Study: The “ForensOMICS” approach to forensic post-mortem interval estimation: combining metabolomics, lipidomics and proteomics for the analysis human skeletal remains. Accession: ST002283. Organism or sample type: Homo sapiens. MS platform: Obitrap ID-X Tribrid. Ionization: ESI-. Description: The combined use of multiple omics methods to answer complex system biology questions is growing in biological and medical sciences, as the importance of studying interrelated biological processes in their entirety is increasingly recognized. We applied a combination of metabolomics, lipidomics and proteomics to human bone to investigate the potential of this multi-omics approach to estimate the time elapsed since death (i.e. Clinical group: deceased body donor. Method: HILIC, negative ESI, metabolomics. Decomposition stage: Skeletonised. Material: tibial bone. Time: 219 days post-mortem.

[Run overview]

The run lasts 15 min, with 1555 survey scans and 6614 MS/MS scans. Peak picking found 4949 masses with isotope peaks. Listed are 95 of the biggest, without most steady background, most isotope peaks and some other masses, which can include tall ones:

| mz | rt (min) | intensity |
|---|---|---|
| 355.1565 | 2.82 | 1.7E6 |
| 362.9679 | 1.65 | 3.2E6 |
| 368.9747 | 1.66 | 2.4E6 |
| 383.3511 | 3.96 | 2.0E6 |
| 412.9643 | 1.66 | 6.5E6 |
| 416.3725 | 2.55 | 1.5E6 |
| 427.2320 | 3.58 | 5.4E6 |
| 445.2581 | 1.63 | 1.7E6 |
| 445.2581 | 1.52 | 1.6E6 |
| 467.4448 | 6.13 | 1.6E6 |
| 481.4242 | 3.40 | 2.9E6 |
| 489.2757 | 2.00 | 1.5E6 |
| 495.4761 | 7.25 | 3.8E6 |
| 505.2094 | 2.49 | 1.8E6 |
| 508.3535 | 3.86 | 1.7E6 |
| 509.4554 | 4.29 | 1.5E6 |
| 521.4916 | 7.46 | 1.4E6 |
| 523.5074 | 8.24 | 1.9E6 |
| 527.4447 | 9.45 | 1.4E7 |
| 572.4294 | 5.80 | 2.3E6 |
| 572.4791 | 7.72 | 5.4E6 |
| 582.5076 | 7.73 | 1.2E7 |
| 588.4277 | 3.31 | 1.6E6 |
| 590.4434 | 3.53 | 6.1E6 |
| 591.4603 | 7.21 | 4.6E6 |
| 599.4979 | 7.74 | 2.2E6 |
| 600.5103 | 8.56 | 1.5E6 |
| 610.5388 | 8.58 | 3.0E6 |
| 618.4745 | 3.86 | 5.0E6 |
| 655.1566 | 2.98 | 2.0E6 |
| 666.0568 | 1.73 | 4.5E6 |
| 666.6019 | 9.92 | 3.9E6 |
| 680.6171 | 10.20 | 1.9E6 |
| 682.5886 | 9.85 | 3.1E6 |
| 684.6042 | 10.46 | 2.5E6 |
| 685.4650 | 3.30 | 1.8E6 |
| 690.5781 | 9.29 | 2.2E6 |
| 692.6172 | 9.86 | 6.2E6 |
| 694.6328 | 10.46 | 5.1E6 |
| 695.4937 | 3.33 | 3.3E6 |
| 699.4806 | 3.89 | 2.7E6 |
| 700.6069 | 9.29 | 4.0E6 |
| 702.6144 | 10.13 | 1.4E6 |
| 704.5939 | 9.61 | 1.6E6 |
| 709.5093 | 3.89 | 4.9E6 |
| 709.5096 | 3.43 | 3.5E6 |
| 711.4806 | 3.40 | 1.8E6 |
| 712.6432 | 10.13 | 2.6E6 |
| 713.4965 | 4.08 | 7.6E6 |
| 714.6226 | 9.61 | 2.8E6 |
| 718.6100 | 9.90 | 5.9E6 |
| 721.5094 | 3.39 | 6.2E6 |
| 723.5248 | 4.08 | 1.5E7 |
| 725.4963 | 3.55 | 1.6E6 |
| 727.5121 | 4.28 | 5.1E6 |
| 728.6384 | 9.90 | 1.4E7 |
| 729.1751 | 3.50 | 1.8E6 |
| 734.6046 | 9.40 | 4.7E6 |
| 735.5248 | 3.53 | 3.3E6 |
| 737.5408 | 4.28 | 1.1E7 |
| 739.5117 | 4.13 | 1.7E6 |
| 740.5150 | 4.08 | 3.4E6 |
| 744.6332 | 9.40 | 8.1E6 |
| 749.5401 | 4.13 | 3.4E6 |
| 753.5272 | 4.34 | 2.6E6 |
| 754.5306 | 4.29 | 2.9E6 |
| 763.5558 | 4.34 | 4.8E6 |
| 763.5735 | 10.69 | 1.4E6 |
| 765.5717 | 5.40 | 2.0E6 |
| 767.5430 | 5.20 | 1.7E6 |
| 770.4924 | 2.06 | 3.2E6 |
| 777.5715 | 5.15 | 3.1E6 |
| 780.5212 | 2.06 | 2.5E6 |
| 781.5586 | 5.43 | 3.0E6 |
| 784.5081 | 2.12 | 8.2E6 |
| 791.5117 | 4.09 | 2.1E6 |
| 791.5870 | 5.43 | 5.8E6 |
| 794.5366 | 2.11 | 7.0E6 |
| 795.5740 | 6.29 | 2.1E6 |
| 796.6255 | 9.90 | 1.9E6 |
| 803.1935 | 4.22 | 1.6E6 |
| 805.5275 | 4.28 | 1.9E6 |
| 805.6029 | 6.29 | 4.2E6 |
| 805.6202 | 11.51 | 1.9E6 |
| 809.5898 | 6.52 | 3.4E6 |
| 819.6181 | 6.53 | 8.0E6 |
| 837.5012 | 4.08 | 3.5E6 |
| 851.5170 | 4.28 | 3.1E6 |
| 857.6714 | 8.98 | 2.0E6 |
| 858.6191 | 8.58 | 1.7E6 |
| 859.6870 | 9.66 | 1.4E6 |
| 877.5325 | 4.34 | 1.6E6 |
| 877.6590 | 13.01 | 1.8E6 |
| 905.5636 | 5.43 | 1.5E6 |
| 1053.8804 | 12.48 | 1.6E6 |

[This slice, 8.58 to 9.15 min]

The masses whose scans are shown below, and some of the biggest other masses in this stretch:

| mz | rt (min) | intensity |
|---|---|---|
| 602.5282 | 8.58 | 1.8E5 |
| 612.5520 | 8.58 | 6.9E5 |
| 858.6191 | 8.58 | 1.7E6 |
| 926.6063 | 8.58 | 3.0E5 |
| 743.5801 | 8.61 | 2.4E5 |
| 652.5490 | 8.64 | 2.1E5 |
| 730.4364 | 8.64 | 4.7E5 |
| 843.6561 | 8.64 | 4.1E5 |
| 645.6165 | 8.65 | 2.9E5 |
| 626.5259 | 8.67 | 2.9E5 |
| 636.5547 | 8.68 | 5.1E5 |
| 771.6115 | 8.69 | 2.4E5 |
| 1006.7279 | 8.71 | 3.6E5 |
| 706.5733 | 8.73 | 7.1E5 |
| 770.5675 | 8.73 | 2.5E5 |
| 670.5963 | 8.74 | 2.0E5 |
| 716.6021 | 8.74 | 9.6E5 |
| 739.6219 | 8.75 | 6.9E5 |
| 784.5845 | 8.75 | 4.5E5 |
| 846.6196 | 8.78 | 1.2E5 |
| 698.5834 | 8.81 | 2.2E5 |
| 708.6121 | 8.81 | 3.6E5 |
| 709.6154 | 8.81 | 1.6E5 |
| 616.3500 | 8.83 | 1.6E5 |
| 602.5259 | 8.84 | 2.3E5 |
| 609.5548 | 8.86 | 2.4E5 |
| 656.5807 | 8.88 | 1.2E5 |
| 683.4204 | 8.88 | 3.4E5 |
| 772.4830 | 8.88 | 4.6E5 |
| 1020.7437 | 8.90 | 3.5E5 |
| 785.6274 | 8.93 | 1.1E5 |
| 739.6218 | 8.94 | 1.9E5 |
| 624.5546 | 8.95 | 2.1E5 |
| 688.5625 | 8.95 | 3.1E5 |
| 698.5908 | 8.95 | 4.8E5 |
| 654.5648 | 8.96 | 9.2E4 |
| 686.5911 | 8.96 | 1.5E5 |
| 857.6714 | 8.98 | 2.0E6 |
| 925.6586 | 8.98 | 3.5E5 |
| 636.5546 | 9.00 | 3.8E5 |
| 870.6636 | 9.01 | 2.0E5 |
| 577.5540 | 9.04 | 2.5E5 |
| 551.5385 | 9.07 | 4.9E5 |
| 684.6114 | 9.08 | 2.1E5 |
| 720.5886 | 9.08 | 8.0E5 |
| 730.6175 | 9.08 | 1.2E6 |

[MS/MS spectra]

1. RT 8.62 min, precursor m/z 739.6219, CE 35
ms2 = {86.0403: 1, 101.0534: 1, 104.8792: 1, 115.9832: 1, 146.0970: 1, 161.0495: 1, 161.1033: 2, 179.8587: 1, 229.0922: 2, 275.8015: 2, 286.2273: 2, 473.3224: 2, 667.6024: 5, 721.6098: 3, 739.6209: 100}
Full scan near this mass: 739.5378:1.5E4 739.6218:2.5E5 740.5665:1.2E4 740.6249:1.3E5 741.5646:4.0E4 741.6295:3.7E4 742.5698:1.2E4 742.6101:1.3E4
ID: Mass differences fit H2O to 721.6098.

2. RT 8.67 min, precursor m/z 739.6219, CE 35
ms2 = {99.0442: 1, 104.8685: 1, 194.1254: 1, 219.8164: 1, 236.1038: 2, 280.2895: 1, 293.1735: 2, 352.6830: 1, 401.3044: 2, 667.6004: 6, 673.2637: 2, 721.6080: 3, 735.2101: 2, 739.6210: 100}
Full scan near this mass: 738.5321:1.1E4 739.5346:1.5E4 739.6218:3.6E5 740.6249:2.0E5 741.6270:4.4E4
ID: Formula candidates: C43H83N2O7- 0.20. Mass differences fit H2O to 721.6080.

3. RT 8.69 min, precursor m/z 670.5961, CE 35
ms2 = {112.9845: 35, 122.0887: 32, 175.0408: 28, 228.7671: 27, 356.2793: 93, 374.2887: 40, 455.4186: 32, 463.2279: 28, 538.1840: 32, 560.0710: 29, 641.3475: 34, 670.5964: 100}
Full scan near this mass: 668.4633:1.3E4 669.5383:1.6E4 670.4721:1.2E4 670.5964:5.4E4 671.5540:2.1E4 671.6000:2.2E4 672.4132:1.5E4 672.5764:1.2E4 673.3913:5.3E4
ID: Tentative composition C40H80NO6-. A better scan would help confirm this.

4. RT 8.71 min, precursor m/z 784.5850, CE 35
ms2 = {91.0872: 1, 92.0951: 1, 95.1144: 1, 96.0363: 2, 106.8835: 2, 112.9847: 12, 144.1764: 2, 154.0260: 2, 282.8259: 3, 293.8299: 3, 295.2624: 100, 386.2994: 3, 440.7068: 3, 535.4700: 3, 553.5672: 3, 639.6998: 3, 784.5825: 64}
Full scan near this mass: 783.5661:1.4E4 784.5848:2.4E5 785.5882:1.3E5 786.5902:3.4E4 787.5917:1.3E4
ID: Tentative composition C44H83NO8P-.
Assigned peaks:
  295.2624: C19H35O2-
  784.5825: C44H83NO8P- precursor

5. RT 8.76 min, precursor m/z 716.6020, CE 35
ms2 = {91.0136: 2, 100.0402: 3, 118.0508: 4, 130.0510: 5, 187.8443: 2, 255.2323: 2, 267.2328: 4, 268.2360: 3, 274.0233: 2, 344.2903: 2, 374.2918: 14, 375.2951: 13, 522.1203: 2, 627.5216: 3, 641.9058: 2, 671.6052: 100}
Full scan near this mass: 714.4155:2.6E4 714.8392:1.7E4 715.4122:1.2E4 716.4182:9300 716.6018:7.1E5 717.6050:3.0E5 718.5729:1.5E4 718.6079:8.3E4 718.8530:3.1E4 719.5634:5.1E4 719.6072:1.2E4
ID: Comes out with scan 3, and the two masses fit one molecule, C40H81NO6, as [M-H]- there and [M+HCOO]- here. That would make the ion C41H82NO8-.
Assigned peaks:
  130.0510: C5H8NO3-
  374.2918: C20H40NO5-

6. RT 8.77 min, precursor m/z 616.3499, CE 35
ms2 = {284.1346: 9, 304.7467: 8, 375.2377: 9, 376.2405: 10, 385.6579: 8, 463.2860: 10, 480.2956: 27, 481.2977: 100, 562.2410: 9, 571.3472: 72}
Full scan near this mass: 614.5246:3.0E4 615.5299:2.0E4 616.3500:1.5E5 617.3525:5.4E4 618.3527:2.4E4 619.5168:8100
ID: Formula candidates: C34H50NO9- 0.14.

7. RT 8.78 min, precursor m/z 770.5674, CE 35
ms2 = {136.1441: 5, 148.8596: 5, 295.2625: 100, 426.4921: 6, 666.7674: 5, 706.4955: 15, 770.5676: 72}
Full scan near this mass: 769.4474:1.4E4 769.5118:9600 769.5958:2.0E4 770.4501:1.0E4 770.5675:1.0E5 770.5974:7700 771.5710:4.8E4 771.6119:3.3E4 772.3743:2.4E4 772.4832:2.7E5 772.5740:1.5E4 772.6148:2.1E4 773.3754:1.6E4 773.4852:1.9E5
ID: A weak lead: PE 38:2, C43H82NO8P, [M-H]-.
Assigned peaks:
  295.2625: C19H35O2-
  770.5676: C43H81NO8P- precursor

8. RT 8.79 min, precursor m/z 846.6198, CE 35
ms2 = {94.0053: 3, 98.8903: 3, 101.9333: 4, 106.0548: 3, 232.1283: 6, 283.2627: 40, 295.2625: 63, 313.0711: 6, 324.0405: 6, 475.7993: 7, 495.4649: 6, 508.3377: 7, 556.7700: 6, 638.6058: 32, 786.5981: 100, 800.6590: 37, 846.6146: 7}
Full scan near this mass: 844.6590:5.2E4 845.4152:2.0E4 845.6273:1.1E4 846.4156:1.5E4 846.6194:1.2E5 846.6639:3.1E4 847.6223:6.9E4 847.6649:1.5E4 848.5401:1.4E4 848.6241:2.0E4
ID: Fragments are those of a phosphatidylcholine. Mass fits PC 18:0_19:1, C45H88NO8P, as [M+HCOO]-.
Assigned peaks:
  283.2627: C18H35O2-
  295.2625: C19H35O2-
  508.3377: C25H51NO7P-
  638.6058: C40H80NO4-
  786.5981: C44H85NO8P- (C2H4O2 lost)
  846.6146: C46H89NO10P- precursor

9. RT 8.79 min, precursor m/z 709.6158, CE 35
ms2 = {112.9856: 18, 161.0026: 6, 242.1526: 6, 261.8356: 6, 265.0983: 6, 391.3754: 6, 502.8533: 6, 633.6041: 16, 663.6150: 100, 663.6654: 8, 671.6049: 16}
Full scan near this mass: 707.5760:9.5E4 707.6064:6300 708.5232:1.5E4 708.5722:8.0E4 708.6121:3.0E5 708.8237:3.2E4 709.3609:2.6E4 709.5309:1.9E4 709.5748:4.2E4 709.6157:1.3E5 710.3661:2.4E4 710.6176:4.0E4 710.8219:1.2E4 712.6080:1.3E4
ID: A weak lead: Cer 42:2;O3, C42H81NO4, [M+HCOO]-. What was isolated is the M+1 isotope of that ion.

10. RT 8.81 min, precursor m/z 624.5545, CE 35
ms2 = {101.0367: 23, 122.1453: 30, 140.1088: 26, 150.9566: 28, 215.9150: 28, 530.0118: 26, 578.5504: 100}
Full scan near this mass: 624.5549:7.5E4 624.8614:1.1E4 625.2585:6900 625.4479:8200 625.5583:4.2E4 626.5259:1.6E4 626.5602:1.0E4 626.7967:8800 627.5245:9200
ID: Tentative composition C38H74NO5-. Much of the strong signal is not assigned to this ion.

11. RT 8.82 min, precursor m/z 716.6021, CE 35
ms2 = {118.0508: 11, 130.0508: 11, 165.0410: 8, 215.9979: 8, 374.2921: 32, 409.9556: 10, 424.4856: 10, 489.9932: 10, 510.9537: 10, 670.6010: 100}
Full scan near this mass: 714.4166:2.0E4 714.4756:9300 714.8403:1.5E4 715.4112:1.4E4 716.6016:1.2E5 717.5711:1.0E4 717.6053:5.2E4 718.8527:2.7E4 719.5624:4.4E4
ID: Appears at about the same time as scan 3, and together they fit one molecule, C40H81NO6, as [M-H]- there and [M+HCOO]- here. The ion is then C41H82NO8-.
Assigned peaks:
  118.0508: C4H8NO3-
  130.0508: C5H8NO3-
  165.0410: C5H9O6-
  374.2921: C20H40NO5-
  424.4856: C29H62N-
  670.6010: C40H80NO6- (CH2O2 lost)

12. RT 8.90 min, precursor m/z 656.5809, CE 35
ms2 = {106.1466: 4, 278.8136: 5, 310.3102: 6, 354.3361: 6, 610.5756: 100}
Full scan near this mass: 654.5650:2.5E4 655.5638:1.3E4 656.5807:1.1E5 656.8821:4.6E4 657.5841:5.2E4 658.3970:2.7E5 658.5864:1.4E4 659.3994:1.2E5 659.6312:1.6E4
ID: Composition C39H78NO6-; not identified further. Likely class: Sphingolipids.
Assigned peaks:
  310.3102: C20H40NO-
  354.3361: C22H44NO2-
  610.5756: C38H76NO4- (CH2O2 lost)

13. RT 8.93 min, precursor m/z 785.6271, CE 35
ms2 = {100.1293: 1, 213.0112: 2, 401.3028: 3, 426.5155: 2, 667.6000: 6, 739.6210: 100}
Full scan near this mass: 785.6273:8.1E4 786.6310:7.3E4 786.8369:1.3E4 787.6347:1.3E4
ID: Composition C49H85O7-; not identified further.
Assigned peaks:
  667.6000: C45H79O3-
  739.6210: C48H83O5- (CH2O2 lost)

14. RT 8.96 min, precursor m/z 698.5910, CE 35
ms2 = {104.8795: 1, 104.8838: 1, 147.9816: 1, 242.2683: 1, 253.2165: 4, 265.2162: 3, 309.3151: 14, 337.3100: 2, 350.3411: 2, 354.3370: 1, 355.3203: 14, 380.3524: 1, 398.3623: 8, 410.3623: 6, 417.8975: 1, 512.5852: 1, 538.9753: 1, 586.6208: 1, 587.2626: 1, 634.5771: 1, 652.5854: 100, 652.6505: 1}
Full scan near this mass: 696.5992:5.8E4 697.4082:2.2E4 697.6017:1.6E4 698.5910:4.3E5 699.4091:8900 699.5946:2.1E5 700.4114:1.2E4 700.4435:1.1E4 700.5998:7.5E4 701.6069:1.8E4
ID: Composition C41H80NO7-; not identified further. Likely class: Sphingolipids.
Assigned peaks:
  309.3151: C21H41O-
  355.3203: C22H43O3-
  398.3623: C24H48NO3-
  410.3623: C25H48NO3-
  652.5854: C40H78NO5- (CH2O2 lost)

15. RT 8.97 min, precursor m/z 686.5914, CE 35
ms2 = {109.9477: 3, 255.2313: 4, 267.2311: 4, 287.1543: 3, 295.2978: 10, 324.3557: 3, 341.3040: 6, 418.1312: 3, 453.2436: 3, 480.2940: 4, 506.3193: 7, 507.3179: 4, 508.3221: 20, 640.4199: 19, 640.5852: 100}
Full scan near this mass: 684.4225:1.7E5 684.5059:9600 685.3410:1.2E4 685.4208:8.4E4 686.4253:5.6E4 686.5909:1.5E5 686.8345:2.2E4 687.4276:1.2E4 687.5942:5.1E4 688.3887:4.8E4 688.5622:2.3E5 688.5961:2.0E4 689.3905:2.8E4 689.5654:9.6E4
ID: Composition C40H80NO7-; not identified further.
Assigned peaks:
  255.2313: C16H31O2-
  267.2311: C17H31O2-
  295.2978: C20H39O-
  341.3040: C21H41O3-
  640.5852: C39H78NO5- (CH2O2 lost)

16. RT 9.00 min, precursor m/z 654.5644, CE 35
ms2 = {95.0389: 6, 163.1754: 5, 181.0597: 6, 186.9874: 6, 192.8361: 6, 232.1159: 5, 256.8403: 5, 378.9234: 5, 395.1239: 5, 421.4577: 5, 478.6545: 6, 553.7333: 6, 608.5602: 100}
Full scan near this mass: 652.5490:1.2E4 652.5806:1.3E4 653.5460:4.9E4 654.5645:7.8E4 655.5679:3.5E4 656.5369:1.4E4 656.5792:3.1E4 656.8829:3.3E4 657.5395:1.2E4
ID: Tentative composition C39H76NO6-.
Assigned peaks:
  232.1159: C10H18NO5-
  608.5602: C38H74NO4- (CH2O2 lost)

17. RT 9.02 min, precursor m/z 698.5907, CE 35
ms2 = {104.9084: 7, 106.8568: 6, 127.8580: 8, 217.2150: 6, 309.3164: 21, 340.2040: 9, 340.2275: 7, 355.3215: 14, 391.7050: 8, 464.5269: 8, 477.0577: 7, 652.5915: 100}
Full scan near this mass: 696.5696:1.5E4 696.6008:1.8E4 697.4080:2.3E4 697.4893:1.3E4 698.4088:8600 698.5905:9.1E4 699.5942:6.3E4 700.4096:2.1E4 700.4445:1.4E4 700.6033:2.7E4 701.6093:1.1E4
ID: Composition C41H80NO7-; not identified further. Likely class: Sphingolipids. A better scan would help confirm this.
Assigned peaks:
  217.2150: C13H29O2-
  309.3164: C21H41O-
  340.2275: C22H30NO2-
  355.3215: C22H43O3-
  652.5915: C40H78NO5- (CH2O2 lost)

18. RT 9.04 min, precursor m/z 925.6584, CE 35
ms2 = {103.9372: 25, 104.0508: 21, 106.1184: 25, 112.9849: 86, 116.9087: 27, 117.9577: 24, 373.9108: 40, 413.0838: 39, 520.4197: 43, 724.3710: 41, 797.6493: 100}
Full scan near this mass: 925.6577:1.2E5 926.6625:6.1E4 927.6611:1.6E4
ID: Tentative composition C49H95N2NaO10P-. Another ion of the same compound would help confirm this.
Assigned peaks:
  104.0508: C7H6N-
  112.9849: C2H2NaO4-

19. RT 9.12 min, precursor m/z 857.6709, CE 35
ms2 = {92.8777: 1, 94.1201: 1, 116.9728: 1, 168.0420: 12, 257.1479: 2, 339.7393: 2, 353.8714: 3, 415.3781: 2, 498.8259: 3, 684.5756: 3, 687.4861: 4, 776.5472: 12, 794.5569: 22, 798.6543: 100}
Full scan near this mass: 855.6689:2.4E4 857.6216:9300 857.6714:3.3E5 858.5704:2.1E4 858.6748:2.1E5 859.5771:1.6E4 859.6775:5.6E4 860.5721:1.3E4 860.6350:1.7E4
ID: Likely the lipid SM 41:2;O2 (C46H91N2O6P, [M+CH3COO]-).
Assigned peaks:
  168.0420: C4H11NO4P-

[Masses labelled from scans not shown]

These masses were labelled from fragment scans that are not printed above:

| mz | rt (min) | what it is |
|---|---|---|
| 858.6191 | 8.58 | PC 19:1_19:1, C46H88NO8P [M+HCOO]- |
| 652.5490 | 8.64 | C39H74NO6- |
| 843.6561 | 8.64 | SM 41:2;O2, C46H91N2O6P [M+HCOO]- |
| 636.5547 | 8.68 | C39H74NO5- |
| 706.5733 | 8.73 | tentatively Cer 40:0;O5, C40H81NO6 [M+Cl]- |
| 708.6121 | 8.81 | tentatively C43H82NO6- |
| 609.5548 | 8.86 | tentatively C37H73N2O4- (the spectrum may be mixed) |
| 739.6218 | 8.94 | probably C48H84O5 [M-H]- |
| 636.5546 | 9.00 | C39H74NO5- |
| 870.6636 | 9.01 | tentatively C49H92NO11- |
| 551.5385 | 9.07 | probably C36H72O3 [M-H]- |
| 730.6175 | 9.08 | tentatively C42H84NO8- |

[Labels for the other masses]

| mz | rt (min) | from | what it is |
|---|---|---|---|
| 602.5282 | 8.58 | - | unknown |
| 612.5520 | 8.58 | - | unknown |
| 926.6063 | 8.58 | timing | probably [M+HCOO+HCOONa]- of the molecule that gives 858.6191 (PC 19:1_19:1) |
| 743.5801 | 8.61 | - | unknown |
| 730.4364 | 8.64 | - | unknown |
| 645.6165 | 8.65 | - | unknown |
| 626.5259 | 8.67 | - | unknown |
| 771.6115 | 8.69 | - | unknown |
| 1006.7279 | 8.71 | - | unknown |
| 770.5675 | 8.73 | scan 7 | tentatively PE 38:2, C43H82NO8P [M-H]- |
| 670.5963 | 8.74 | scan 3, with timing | probably [M-H]- of the molecule that gives 706.5733 (tentatively Cer 40:0;O5) |
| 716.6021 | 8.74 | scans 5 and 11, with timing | probably [M+HCOO]- of the molecule that gives 706.5733 (tentatively Cer 40:0;O5) |
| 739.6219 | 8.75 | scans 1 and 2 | unknown |
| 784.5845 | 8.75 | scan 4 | tentatively C44H83NO8P- |
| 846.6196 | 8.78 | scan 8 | PC 18:0_19:1, C45H88NO8P [M+HCOO]- |
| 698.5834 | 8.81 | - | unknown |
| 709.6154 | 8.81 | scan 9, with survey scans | probably an isotope peak of 708.6121 |
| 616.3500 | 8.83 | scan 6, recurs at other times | unknown (perhaps background, or a peak's tail) |
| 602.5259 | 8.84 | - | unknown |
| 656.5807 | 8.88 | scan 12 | C39H78NO6- |
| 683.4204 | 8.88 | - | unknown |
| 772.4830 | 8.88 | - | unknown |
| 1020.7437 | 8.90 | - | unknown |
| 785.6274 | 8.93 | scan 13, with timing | probably [M+HCOO]- of the molecule that gives 739.6218 (C48H84O5) |
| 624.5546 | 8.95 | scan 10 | tentatively C38H74NO5- (the spectrum may be mixed) |
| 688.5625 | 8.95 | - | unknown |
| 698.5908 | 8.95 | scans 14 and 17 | C41H80NO7- |
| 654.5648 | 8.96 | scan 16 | tentatively C39H76NO6- |
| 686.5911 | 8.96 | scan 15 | C40H80NO7- |
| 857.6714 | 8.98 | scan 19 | likely SM 41:2;O2, C46H91N2O6P [M+CH3COO]- |
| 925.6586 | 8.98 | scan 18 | tentatively C49H95N2NaO10P- |
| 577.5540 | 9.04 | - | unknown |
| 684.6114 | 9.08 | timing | probably [M-H]- of the molecule that gives 730.6175 (tentatively C41H83NO6) |
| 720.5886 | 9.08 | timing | probably [M+Cl]- of the molecule that gives 730.6175 (tentatively C41H83NO6) |

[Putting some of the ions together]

- At 8.58 min, 2 masses probably come from one molecule, PC 19:1_19:1 (C46H88NO8P): 858.6191 [M+HCOO]- and 926.6063 [M+HCOO+HCOONa]-.
- At 8.73 min, 3 masses probably come from one molecule, tentatively Cer 40:0;O5 (C40H81NO6): 706.5733 [M+Cl]-, 670.5963 [M-H]- and 716.6021 [M+HCOO]-.
- At 8.94 min, 2 masses probably come from one molecule, C48H84O5: 739.6218 [M-H]- and 785.6274 [M+HCOO]-.
- At 9.08 min, 3 masses probably come from one molecule, C41H83NO6: 730.6175 [M+HCOO]-, 684.6114 [M-H]- and 720.5886 [M+Cl]-.